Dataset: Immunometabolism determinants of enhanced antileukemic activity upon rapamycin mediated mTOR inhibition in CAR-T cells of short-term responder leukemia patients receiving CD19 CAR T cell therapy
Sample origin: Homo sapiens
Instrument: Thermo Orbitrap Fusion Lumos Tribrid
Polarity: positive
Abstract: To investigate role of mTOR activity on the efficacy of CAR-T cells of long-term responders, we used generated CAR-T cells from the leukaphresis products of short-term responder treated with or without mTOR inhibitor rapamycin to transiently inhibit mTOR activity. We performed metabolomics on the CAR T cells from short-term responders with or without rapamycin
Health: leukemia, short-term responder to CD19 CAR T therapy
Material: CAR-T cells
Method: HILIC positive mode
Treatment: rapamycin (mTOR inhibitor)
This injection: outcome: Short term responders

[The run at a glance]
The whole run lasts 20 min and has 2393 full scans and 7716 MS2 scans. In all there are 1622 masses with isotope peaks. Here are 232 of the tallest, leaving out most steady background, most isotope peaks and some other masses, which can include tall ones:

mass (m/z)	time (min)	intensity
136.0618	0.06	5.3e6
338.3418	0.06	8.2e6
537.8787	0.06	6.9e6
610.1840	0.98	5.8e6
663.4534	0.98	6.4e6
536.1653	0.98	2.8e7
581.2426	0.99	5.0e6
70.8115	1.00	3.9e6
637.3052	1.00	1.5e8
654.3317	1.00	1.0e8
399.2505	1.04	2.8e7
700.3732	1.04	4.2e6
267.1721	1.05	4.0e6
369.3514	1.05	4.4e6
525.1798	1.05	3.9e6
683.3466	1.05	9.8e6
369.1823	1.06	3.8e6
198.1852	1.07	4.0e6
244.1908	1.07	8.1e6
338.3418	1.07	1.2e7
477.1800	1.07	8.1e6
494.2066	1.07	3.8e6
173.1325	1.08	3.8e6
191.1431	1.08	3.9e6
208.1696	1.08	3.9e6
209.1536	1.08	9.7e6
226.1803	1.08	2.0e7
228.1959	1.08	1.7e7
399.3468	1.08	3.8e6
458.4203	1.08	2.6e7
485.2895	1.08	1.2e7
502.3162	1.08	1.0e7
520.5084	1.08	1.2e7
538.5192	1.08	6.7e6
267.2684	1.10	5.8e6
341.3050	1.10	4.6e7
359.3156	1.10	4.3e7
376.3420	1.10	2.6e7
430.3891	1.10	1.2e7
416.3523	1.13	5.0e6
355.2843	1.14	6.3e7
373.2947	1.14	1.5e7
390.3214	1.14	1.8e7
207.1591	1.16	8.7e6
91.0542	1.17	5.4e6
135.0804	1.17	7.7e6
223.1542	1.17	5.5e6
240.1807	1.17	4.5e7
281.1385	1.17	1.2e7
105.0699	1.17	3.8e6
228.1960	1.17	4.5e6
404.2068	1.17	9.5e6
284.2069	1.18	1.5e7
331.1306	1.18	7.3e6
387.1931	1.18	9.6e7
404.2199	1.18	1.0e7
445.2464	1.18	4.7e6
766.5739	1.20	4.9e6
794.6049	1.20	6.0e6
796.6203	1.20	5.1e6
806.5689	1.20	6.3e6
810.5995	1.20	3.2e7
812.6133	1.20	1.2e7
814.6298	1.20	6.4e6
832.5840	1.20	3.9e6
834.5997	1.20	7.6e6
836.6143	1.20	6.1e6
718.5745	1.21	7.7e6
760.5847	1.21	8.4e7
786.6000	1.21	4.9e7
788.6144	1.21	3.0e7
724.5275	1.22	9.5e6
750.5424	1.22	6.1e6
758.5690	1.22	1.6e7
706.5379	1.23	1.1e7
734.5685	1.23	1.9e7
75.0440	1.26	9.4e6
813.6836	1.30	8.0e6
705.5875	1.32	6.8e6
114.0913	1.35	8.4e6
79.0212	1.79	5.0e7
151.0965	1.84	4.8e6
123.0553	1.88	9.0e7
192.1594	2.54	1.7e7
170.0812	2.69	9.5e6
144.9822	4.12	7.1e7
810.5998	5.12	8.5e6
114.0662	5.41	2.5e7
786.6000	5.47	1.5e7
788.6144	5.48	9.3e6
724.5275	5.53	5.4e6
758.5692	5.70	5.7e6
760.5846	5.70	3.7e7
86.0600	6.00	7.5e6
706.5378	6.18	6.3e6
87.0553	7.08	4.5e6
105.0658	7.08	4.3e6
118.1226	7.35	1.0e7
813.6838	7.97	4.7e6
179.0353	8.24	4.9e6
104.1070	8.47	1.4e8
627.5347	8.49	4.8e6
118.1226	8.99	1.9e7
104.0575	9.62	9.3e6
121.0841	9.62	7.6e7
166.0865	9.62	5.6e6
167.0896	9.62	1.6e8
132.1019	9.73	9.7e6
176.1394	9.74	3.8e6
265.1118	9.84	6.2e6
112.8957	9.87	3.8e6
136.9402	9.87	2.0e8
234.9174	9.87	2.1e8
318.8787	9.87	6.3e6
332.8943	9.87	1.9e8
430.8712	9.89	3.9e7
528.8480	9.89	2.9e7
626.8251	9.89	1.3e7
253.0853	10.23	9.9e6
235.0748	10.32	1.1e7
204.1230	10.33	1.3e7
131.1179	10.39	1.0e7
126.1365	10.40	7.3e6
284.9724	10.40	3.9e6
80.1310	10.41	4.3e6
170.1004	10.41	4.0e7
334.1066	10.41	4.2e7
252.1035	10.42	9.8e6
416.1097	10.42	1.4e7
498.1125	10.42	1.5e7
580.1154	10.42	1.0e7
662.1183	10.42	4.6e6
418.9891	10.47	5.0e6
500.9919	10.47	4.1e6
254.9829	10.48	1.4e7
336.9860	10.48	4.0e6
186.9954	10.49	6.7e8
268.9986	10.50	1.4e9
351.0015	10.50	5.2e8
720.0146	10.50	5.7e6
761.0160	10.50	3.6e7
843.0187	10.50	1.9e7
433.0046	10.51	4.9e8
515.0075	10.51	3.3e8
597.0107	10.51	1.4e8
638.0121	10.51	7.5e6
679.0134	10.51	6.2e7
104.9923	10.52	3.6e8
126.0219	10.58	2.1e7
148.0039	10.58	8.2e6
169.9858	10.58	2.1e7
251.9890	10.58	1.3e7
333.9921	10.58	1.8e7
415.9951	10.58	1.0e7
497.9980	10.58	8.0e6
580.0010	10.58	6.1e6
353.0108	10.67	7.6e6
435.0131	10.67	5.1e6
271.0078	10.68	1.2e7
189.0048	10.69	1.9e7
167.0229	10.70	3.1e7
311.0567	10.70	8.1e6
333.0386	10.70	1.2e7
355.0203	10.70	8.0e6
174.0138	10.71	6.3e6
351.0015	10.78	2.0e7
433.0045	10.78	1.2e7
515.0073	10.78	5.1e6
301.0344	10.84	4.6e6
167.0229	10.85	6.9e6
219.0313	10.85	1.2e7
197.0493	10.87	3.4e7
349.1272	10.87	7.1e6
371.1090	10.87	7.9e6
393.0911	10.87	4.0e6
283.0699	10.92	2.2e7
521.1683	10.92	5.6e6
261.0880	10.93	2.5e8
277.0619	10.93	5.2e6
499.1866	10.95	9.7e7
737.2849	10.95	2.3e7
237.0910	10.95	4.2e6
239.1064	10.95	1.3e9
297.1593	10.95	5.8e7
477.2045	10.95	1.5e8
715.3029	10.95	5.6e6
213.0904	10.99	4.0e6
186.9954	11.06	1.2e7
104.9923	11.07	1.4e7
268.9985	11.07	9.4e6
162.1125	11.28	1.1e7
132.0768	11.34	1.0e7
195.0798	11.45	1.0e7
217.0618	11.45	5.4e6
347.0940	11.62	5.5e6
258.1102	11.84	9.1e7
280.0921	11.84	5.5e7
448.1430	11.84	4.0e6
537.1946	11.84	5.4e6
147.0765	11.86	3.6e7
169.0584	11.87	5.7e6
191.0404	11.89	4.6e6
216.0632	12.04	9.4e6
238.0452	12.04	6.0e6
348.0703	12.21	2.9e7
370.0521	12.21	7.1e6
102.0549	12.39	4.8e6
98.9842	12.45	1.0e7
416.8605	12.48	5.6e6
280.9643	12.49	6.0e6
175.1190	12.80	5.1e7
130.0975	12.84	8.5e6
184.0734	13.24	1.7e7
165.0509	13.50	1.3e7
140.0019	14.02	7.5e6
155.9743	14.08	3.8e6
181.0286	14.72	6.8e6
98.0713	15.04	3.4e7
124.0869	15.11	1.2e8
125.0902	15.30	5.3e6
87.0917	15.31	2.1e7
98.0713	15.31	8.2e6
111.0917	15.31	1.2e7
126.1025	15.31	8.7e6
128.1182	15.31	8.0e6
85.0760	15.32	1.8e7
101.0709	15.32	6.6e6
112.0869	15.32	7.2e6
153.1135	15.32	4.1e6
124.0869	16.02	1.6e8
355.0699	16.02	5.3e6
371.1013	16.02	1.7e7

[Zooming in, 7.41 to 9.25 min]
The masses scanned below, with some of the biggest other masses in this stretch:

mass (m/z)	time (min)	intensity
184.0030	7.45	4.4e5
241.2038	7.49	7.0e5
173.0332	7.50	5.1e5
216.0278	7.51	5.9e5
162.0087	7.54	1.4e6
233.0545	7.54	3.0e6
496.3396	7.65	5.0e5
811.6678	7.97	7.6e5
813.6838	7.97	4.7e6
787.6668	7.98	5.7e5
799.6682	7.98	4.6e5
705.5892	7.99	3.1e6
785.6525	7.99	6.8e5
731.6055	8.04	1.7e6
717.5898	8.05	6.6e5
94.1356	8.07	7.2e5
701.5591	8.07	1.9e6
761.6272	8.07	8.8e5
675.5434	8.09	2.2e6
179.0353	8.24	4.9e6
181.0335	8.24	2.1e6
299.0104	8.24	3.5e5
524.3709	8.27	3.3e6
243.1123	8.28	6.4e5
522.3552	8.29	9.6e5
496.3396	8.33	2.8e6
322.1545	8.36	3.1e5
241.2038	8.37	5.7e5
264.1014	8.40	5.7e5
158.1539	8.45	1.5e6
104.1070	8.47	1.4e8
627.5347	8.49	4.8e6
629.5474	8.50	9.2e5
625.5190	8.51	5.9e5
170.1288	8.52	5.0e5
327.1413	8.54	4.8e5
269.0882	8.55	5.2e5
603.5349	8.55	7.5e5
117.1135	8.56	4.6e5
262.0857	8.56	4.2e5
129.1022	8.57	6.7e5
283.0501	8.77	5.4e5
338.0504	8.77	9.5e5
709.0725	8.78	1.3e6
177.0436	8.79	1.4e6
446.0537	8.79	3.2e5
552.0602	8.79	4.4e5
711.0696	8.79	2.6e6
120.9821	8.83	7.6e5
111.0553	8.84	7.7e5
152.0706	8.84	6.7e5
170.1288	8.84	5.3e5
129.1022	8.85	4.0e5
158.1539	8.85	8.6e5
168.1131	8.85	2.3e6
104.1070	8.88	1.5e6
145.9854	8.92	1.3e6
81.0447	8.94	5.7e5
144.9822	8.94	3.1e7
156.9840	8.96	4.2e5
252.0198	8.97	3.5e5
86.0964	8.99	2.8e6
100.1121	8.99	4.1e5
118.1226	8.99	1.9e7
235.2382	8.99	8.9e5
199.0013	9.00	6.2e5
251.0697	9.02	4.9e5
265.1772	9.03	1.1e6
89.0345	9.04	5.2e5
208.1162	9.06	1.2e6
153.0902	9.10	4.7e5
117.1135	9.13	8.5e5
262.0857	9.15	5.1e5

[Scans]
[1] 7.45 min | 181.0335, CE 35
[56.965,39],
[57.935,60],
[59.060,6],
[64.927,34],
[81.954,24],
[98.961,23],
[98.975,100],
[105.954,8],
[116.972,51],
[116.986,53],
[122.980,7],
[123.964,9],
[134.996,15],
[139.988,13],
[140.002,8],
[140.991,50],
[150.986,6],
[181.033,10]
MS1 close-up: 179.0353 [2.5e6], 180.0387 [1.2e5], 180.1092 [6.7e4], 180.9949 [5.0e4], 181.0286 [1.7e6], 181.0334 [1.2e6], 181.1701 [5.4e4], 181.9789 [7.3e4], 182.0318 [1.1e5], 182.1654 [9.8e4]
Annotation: Likely inorganic or metal-containing ion. (p = 0.80) The spectrum may be mixed.

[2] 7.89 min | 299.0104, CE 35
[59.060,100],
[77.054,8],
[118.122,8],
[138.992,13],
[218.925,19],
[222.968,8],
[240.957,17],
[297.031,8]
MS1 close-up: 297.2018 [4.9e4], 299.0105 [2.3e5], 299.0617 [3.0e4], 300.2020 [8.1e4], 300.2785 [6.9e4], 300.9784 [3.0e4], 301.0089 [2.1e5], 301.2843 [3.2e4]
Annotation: Small ions: 59.060 C2H7N2+. No formula scored well. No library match.

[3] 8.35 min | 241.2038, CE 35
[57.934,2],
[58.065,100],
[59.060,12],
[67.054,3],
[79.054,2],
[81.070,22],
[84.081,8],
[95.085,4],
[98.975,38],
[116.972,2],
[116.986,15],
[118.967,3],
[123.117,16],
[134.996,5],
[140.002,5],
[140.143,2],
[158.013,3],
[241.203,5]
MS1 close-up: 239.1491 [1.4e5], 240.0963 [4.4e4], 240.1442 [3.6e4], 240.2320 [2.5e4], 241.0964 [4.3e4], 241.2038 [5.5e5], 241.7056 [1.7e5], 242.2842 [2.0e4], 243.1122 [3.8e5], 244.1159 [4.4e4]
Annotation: Small ions: 84.081 C5H10N+, 59.060 C2H7N2+, 58.065 C3H8N+. No formula scored well. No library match.

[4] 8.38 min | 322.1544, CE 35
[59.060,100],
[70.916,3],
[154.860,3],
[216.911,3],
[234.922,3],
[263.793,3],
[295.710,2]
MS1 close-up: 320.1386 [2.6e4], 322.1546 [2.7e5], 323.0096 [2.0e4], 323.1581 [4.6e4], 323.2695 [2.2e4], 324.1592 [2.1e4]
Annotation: Small ions: 59.060 C2H7N2+. Formula candidates: C19H20N3O2+ 0.13. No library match.

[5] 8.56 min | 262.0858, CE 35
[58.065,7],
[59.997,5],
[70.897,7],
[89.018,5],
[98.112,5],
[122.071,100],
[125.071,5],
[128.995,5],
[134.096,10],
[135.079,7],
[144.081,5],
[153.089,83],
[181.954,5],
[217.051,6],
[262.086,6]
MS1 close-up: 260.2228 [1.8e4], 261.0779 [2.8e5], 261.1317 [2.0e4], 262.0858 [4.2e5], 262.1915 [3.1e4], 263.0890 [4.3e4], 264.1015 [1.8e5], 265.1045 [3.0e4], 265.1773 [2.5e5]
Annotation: Formula candidates: C9H16N3O4S+ 0.76. Under C9H16N3O4S+: assigned ions: 134.096 C9H12N+, 125.071 C6H9N2O+, 122.071 C6H8N3+, 58.065 C3H8N+. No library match.

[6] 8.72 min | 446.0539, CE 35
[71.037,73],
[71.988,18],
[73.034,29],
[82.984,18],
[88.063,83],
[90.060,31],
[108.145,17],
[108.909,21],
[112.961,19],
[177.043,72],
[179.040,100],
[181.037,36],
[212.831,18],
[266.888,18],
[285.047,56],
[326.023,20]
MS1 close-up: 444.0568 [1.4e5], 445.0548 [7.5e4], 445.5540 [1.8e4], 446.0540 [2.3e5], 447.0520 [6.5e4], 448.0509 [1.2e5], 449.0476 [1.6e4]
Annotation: No formula scored well. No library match.

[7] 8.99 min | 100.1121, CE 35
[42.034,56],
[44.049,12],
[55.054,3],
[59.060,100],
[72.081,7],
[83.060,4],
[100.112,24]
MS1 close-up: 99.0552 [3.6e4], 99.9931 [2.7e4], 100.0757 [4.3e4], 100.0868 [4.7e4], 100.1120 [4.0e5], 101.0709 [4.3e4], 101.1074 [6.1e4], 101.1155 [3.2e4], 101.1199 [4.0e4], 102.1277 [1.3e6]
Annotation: Ion C6H14N+, likely [M+H]+ of C6H13N; structure open. Much of the strong signal is not assigned to this ion.

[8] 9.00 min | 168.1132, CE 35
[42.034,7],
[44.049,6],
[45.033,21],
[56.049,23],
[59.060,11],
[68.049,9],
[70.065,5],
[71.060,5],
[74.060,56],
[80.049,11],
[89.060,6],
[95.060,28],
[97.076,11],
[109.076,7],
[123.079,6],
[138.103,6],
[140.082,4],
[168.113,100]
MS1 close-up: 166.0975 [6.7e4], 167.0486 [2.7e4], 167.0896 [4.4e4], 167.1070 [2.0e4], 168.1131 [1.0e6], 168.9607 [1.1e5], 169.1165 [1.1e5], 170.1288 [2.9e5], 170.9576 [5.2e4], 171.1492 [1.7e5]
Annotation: Ion formula C8H14N3O+; adduct and structure open. (p = 0.96).
Peak formulas, by exact mass:
  m/z 168.113 C8H14N3O+ (precursor)
  m/z 140.082 C6H10N3O+ (C2H4 lost)
  m/z 138.103 C7H12N3+ (CH2O lost)
  m/z 123.079 C6H9N3+•
  m/z 109.076 C6H9N2+ (C2H5NO lost)
  m/z 97.076 C5H9N2+ (C3H5NO lost)
  m/z 95.060 C5H7N2+ (C3H7NO lost)
  m/z 80.049 C5H6N+ (C3H8N2O lost)
  m/z 74.060 C3H8NO+ (C5H6N2 lost)
  m/z 71.060 C3H7N2+ (C5H7NO lost)
  m/z 70.065 C4H8N+ (C4H6N2O lost)
  m/z 68.049 C4H6N+
  m/z 59.060 C2H7N2+
  m/z 56.049 C3H6N+
  m/z 45.033 C2H5O+
  m/z 44.049 C2H6N+
  m/z 42.034 C2H4N+

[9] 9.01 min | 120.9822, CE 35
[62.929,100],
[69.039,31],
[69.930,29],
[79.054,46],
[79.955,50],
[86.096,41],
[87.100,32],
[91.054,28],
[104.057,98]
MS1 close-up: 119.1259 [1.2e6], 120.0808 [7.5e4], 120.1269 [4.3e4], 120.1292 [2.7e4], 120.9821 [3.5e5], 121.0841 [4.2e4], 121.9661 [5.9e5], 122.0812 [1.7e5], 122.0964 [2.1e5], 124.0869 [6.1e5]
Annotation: Likely inorganic or metal-containing ion. This scan alone may not settle the call. (p = 0.78)

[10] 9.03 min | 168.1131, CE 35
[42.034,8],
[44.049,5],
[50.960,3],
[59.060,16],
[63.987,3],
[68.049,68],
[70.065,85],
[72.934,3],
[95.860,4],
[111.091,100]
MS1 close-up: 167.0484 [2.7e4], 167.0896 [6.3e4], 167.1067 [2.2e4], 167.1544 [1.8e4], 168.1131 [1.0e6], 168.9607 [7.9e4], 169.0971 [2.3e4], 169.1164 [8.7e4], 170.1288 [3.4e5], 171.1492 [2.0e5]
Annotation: Ion formula C8H14N3O+; adduct and structure open. (p = 0.99).
Peak formulas, by exact mass:
  m/z 111.091 C6H11N2+ (C2H3NO lost)
  m/z 70.065 C4H8N+ (C4H6N2O lost)
  m/z 68.049 C4H6N+
  m/z 59.060 C2H7N2+
  m/z 44.049 C2H6N+
  m/z 42.034 C2H4N+

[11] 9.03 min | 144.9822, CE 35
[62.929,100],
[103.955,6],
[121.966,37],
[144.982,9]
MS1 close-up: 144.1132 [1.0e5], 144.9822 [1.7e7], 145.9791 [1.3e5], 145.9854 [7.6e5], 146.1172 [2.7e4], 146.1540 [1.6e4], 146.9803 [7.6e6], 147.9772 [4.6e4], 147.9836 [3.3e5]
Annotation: Likely inorganic or metal-containing ion. (p = 0.80)

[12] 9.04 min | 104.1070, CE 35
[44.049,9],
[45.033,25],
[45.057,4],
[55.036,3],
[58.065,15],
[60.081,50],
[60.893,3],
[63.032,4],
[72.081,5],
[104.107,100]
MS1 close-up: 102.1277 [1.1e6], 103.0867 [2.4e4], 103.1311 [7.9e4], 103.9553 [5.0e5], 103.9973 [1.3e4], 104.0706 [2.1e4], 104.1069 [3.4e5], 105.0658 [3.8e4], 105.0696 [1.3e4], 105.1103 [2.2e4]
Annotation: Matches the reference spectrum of Choline. Formula C5H14NO, ion [M]+, structure C[N+](C)(C)CCO. Belongs to Organic nitrogen compounds > Organonitrogen compounds.
Peak formulas, by exact mass:
  m/z 104.107 C5H14NO+ (precursor)
  m/z 60.081 C3H10N+ protonated trimethylamine
  m/z 58.065 C3H8N+ dimethyliminium
  m/z 45.033 C2H5O+ (C3H9N lost)
  m/z 44.049 C2H6N+ (C3H8O lost)

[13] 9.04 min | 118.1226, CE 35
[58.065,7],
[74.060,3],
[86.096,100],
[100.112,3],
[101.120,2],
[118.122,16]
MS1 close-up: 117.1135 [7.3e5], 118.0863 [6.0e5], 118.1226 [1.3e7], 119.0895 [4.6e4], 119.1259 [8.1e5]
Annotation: Ion formula C6H16NO+; adduct and structure open. (p = 1.00).
Peak formulas, by exact mass:
  m/z 118.122 C6H16NO+ (precursor)
  m/z 86.096 C5H12N+ (CH4O lost)
  m/z 58.065 C3H8N+ (C3H8O lost)

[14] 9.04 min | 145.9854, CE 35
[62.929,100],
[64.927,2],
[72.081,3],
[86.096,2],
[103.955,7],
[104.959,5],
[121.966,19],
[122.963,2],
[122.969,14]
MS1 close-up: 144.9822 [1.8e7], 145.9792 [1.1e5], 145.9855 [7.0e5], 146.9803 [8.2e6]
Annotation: Likely inorganic or metal-containing ion. (p = 0.80)

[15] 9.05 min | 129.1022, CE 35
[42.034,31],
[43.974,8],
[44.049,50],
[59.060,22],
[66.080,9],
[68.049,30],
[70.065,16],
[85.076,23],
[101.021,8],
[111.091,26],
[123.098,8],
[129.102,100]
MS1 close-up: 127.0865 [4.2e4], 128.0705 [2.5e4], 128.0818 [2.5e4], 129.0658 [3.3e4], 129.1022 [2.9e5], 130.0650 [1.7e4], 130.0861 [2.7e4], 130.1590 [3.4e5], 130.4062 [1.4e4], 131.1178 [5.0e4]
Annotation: Ion C6H13N2O+, likely [M+H]+ of C6H12N2O; structure open. (p = 0.82).
Peak formulas, by exact mass:
  m/z 129.102 C6H13N2O+ (precursor)
  m/z 111.091 C6H11N2+ (H2O lost)
  m/z 85.076 C4H9N2+ (C2H4O lost)
  m/z 70.065 C4H8N+ (C2H5NO lost)
  m/z 68.049 C4H6N+ (C2H7NO lost)
  m/z 59.060 C2H7N2+ (C4H6O lost)
  m/z 44.049 C2H6N+ (C4H7NO lost)
  m/z 42.034 C2H4N+ (C4H9NO lost)
Ranked candidates for C6H12N2O [M+H]+:
  0.10 CC1=NC(C)CC(O)N1 (in silico)
  0.04 N-ethenyl-2-hydroxy-N'-methylpropanimidamide, C=CNC(=NC)C(C)O
  0.86 other

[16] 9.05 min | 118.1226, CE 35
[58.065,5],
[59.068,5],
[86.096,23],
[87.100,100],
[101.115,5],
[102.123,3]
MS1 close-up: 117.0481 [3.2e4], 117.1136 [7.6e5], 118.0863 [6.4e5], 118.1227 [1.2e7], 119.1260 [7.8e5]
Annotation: Ion formula probably C6H16NO+. Much of the strong signal is not assigned to this ion.

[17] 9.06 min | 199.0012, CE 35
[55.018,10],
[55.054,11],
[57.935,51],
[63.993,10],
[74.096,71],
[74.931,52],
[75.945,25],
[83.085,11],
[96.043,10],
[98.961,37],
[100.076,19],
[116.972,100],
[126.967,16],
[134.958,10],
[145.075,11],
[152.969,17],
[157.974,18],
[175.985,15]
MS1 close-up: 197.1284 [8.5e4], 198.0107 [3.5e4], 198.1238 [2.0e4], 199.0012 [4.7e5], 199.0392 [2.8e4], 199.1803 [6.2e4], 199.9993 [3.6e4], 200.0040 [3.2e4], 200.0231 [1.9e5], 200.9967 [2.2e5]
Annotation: Likely inorganic or metal-containing ion. (p = 0.80)

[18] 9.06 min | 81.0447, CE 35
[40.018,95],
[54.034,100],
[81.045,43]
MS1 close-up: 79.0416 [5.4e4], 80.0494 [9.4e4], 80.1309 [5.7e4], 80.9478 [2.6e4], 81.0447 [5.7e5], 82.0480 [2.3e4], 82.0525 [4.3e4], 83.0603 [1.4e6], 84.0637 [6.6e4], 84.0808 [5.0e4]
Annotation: Ion formula C4H5N2+; adduct and structure open. (p = 0.99).
Peak formulas, by exact mass:
  m/z 81.045 C4H5N2+ (precursor)
  m/z 54.034 C3H4N+ (HCN lost)
  m/z 40.018 C2H2N+ (C2H3N lost)

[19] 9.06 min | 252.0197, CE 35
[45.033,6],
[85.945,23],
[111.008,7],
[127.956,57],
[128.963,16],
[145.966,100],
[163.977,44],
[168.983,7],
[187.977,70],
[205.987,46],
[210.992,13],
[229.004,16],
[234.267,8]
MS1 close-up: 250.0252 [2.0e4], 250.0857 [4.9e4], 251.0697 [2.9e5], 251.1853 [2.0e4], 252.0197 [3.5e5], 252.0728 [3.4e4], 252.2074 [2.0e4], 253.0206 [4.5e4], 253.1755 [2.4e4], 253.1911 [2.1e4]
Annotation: Likely inorganic or metal-containing ion. (p = 0.80)

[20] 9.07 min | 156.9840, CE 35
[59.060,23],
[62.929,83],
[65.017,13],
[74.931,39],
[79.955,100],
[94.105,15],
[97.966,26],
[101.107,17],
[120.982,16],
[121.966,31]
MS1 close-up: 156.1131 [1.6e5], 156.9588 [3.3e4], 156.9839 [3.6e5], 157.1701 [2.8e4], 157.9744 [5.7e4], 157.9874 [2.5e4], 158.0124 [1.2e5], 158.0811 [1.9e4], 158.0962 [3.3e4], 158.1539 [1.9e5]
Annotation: Likely inorganic or metal-containing ion. (p = 0.80)

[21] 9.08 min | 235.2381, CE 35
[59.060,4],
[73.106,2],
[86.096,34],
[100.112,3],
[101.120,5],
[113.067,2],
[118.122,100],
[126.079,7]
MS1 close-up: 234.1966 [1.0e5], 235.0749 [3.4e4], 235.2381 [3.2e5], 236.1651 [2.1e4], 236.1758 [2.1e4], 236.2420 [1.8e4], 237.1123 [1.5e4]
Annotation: Ion formula probably C12H31N2O2+. (p = 0.58).
Peak formulas, by exact mass:
  m/z 118.122 C6H16NO+
  m/z 86.096 C5H12N+

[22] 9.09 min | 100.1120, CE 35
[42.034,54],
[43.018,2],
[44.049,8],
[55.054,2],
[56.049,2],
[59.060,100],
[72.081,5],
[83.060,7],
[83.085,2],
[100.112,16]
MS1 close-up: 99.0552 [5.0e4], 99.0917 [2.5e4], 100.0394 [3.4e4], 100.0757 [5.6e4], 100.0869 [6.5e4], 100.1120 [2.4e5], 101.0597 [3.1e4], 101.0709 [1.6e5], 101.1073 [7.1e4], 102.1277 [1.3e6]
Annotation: Ion C6H14N+, likely [M+H]+ of C6H13N; structure open. Much of the strong signal is not assigned to this ion.

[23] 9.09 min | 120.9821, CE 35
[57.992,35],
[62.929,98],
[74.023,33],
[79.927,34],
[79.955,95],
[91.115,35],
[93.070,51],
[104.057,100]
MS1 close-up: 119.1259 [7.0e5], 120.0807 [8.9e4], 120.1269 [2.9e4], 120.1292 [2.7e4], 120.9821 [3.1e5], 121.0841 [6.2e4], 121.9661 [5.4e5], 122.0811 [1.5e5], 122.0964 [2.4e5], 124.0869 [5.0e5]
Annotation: Likely inorganic or metal-containing ion. (p = 0.80)

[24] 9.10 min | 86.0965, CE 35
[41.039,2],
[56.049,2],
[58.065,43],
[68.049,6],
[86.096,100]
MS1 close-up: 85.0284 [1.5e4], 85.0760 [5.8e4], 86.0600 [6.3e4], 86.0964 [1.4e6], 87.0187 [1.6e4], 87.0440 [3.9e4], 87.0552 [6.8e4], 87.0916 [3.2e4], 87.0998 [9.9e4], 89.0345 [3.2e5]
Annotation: Elutes with scan 13, whose fragments include this mass, so it may be a piece formed before the scan. Without that clue: Ion formula C5H12N+; adduct and structure open. (p = 1.00).
Peak formulas, by exact mass:
  m/z 86.096 C5H12N+ (precursor)
  m/z 58.065 C3H8N+ (C2H4 lost)
  m/z 41.039 C3H5+ (C2H7N lost)

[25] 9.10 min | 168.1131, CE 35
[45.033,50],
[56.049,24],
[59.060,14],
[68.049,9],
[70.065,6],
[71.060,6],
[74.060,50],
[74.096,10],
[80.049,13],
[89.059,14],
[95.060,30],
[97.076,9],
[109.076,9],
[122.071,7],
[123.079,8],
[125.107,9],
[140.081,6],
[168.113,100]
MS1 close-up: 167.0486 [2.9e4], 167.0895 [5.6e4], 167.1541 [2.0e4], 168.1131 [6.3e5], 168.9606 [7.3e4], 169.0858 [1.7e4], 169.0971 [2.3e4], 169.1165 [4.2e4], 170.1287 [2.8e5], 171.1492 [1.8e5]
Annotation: Ion formula C8H14N3O+; adduct and structure open. (p = 0.96).
Peak formulas, by exact mass:
  m/z 168.113 C8H14N3O+ (precursor)
  m/z 140.081 C6H10N3O+ (C2H4 lost)
  m/z 125.107 C7H13N2+ (HNCO lost)
  m/z 123.079 C6H9N3+•
  m/z 122.071 C6H8N3+ (C2H6O lost)
  m/z 109.076 C6H9N2+ (C2H5NO lost)
  m/z 97.076 C5H9N2+ (C3H5NO lost)
  m/z 95.060 C5H7N2+ (C3H7NO lost)
  m/z 80.049 C5H6N+ (C3H8N2O lost)
  m/z 74.096 C4H12N+ (C4H2N2O lost)
  m/z 74.060 C3H8NO+ (C5H6N2 lost)
  m/z 71.060 C3H7N2+ (C5H7NO lost)
  m/z 70.065 C4H8N+ (C4H6N2O lost)
  m/z 68.049 C4H6N+
  m/z 59.060 C2H7N2+
  m/z 56.049 C3H6N+
  m/z 45.033 C2H5O+

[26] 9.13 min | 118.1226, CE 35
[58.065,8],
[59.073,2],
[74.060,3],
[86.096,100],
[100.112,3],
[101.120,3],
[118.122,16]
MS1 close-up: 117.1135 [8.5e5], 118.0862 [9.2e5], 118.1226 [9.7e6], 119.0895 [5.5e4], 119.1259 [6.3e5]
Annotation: Ion formula C6H16NO+; adduct and structure open. (p = 1.00).
Peak formulas, by exact mass:
  m/z 118.122 C6H16NO+ (precursor)
  m/z 86.096 C5H12N+ (CH4O lost)
  m/z 58.065 C3H8N+ (C3H8O lost)

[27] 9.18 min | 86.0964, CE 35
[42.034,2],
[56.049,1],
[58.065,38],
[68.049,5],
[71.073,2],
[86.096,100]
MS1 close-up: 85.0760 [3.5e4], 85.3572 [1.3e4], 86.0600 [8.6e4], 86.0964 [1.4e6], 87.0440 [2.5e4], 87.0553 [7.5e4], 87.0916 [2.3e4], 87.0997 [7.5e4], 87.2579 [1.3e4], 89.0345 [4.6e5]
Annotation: Appears at about the same time as scan 13, which has this ion among its fragments, so it may be a piece formed before the scan. Without that clue: Ion formula C5H12N+; adduct and structure open. (p = 1.00).
Peak formulas, by exact mass:
  m/z 86.096 C5H12N+ (precursor)
  m/z 58.065 C3H8N+ (C2H4 lost)
  m/z 42.034 C2H4N+ (C3H8 lost)

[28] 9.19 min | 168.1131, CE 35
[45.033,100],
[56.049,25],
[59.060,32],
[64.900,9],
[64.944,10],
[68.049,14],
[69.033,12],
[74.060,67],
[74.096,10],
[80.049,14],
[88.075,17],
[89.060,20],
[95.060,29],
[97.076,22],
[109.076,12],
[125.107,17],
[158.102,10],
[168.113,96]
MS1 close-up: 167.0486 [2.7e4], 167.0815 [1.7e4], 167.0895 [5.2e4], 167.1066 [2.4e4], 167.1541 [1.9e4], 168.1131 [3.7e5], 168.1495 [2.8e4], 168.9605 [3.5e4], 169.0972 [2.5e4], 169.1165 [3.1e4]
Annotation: Ion formula C8H14N3O+; adduct and structure open. (p = 0.96).
Peak formulas, by exact mass:
  m/z 168.113 C8H14N3O+ (precursor)
  m/z 125.107 C7H13N2+ (HNCO lost)
  m/z 109.076 C6H9N2+ (C2H5NO lost)
  m/z 97.076 C5H9N2+ (C3H5NO lost)
  m/z 95.060 C5H7N2+ (C3H7NO lost)
  m/z 88.075 C4H10NO+ (C4H4N2 lost)
  m/z 80.049 C5H6N+ (C3H8N2O lost)
  m/z 74.096 C4H12N+ (C4H2N2O lost)
  m/z 74.060 C3H8NO+ (C5H6N2 lost)
  m/z 69.033 C4H5O+ (C4H9N3 lost)
  m/z 68.049 C4H6N+
  m/z 59.060 C2H7N2+
  m/z 56.049 C3H6N+
  m/z 45.033 C2H5O+

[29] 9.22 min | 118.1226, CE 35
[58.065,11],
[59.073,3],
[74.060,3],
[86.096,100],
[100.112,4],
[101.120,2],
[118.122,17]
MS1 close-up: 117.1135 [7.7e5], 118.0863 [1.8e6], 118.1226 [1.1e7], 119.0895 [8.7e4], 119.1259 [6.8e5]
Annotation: Ion formula C6H16NO+; adduct and structure open. (p = 1.00).
Peak formulas, by exact mass:
  m/z 118.122 C6H16NO+ (precursor)
  m/z 86.096 C5H12N+ (CH4O lost)
  m/z 58.065 C3H8N+ (C3H8O lost)

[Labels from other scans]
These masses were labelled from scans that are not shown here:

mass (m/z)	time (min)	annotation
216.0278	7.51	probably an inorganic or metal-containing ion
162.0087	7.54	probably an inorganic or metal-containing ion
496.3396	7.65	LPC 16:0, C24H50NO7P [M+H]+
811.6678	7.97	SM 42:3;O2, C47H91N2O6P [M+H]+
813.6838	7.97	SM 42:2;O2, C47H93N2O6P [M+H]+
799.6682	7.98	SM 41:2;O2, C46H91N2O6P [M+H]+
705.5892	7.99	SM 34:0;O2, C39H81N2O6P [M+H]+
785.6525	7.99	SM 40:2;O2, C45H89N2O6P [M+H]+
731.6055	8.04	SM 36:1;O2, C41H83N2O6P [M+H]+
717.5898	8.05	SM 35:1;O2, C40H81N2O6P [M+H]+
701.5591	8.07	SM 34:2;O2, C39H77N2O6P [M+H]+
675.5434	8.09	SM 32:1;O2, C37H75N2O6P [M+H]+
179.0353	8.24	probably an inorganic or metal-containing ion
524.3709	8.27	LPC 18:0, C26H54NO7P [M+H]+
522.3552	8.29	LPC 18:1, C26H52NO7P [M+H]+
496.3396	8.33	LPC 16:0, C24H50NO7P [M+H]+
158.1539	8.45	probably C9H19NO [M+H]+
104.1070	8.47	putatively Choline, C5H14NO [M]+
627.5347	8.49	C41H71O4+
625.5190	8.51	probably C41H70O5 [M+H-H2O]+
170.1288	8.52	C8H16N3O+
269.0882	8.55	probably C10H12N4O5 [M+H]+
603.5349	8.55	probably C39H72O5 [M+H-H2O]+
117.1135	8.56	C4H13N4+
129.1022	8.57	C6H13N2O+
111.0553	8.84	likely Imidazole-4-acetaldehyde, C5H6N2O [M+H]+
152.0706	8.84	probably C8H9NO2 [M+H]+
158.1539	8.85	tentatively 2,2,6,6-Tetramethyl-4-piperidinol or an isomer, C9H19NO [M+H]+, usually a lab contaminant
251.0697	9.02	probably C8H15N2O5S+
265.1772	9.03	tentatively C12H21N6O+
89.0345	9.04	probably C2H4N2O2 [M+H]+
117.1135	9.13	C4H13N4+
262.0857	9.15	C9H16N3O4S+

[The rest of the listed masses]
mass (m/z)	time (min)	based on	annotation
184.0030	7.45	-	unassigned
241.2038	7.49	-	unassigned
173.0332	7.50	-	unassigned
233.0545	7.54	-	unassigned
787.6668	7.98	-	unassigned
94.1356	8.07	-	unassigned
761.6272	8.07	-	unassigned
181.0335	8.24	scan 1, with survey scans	probably an isotope peak of 179.0353
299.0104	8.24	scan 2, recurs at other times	unassigned (perhaps background, or a peak's tail)
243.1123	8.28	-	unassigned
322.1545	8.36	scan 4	unassigned
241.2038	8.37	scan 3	unassigned
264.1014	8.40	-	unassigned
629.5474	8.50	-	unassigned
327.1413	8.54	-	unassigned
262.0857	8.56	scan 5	unassigned
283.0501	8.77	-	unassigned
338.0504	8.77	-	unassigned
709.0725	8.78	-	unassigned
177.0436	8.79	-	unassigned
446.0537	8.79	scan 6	unassigned
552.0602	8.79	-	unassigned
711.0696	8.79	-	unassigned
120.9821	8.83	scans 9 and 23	probably an inorganic or metal-containing ion
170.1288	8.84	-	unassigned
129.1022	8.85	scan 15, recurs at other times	probably C6H12N2O [M+H]+ (perhaps background, or a peak's tail)
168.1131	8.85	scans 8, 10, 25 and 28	C8H14N3O+
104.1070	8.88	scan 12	putatively Choline, C5H14NO [M]+
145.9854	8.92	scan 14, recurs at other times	probably an inorganic or metal-containing ion (perhaps background, or a peak's tail)
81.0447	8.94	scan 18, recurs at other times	C4H5N2+ (perhaps background, or a peak's tail)
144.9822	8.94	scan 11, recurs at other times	probably an inorganic or metal-containing ion (perhaps background, or a peak's tail)
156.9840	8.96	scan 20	probably an inorganic or metal-containing ion
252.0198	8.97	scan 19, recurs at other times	probably an inorganic or metal-containing ion (perhaps background, or a peak's tail)
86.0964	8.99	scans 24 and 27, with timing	C5H12N+, probably an in-source fragment of the molecule that gives 118.1226 (C6H16NO+)
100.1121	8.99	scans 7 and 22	probably C6H13N [M+H]+ (the spectrum may be mixed)
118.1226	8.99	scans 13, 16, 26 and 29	C6H16NO+
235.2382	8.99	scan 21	tentatively C12H31N2O2+
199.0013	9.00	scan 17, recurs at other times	probably an inorganic or metal-containing ion (perhaps background, or a peak's tail)
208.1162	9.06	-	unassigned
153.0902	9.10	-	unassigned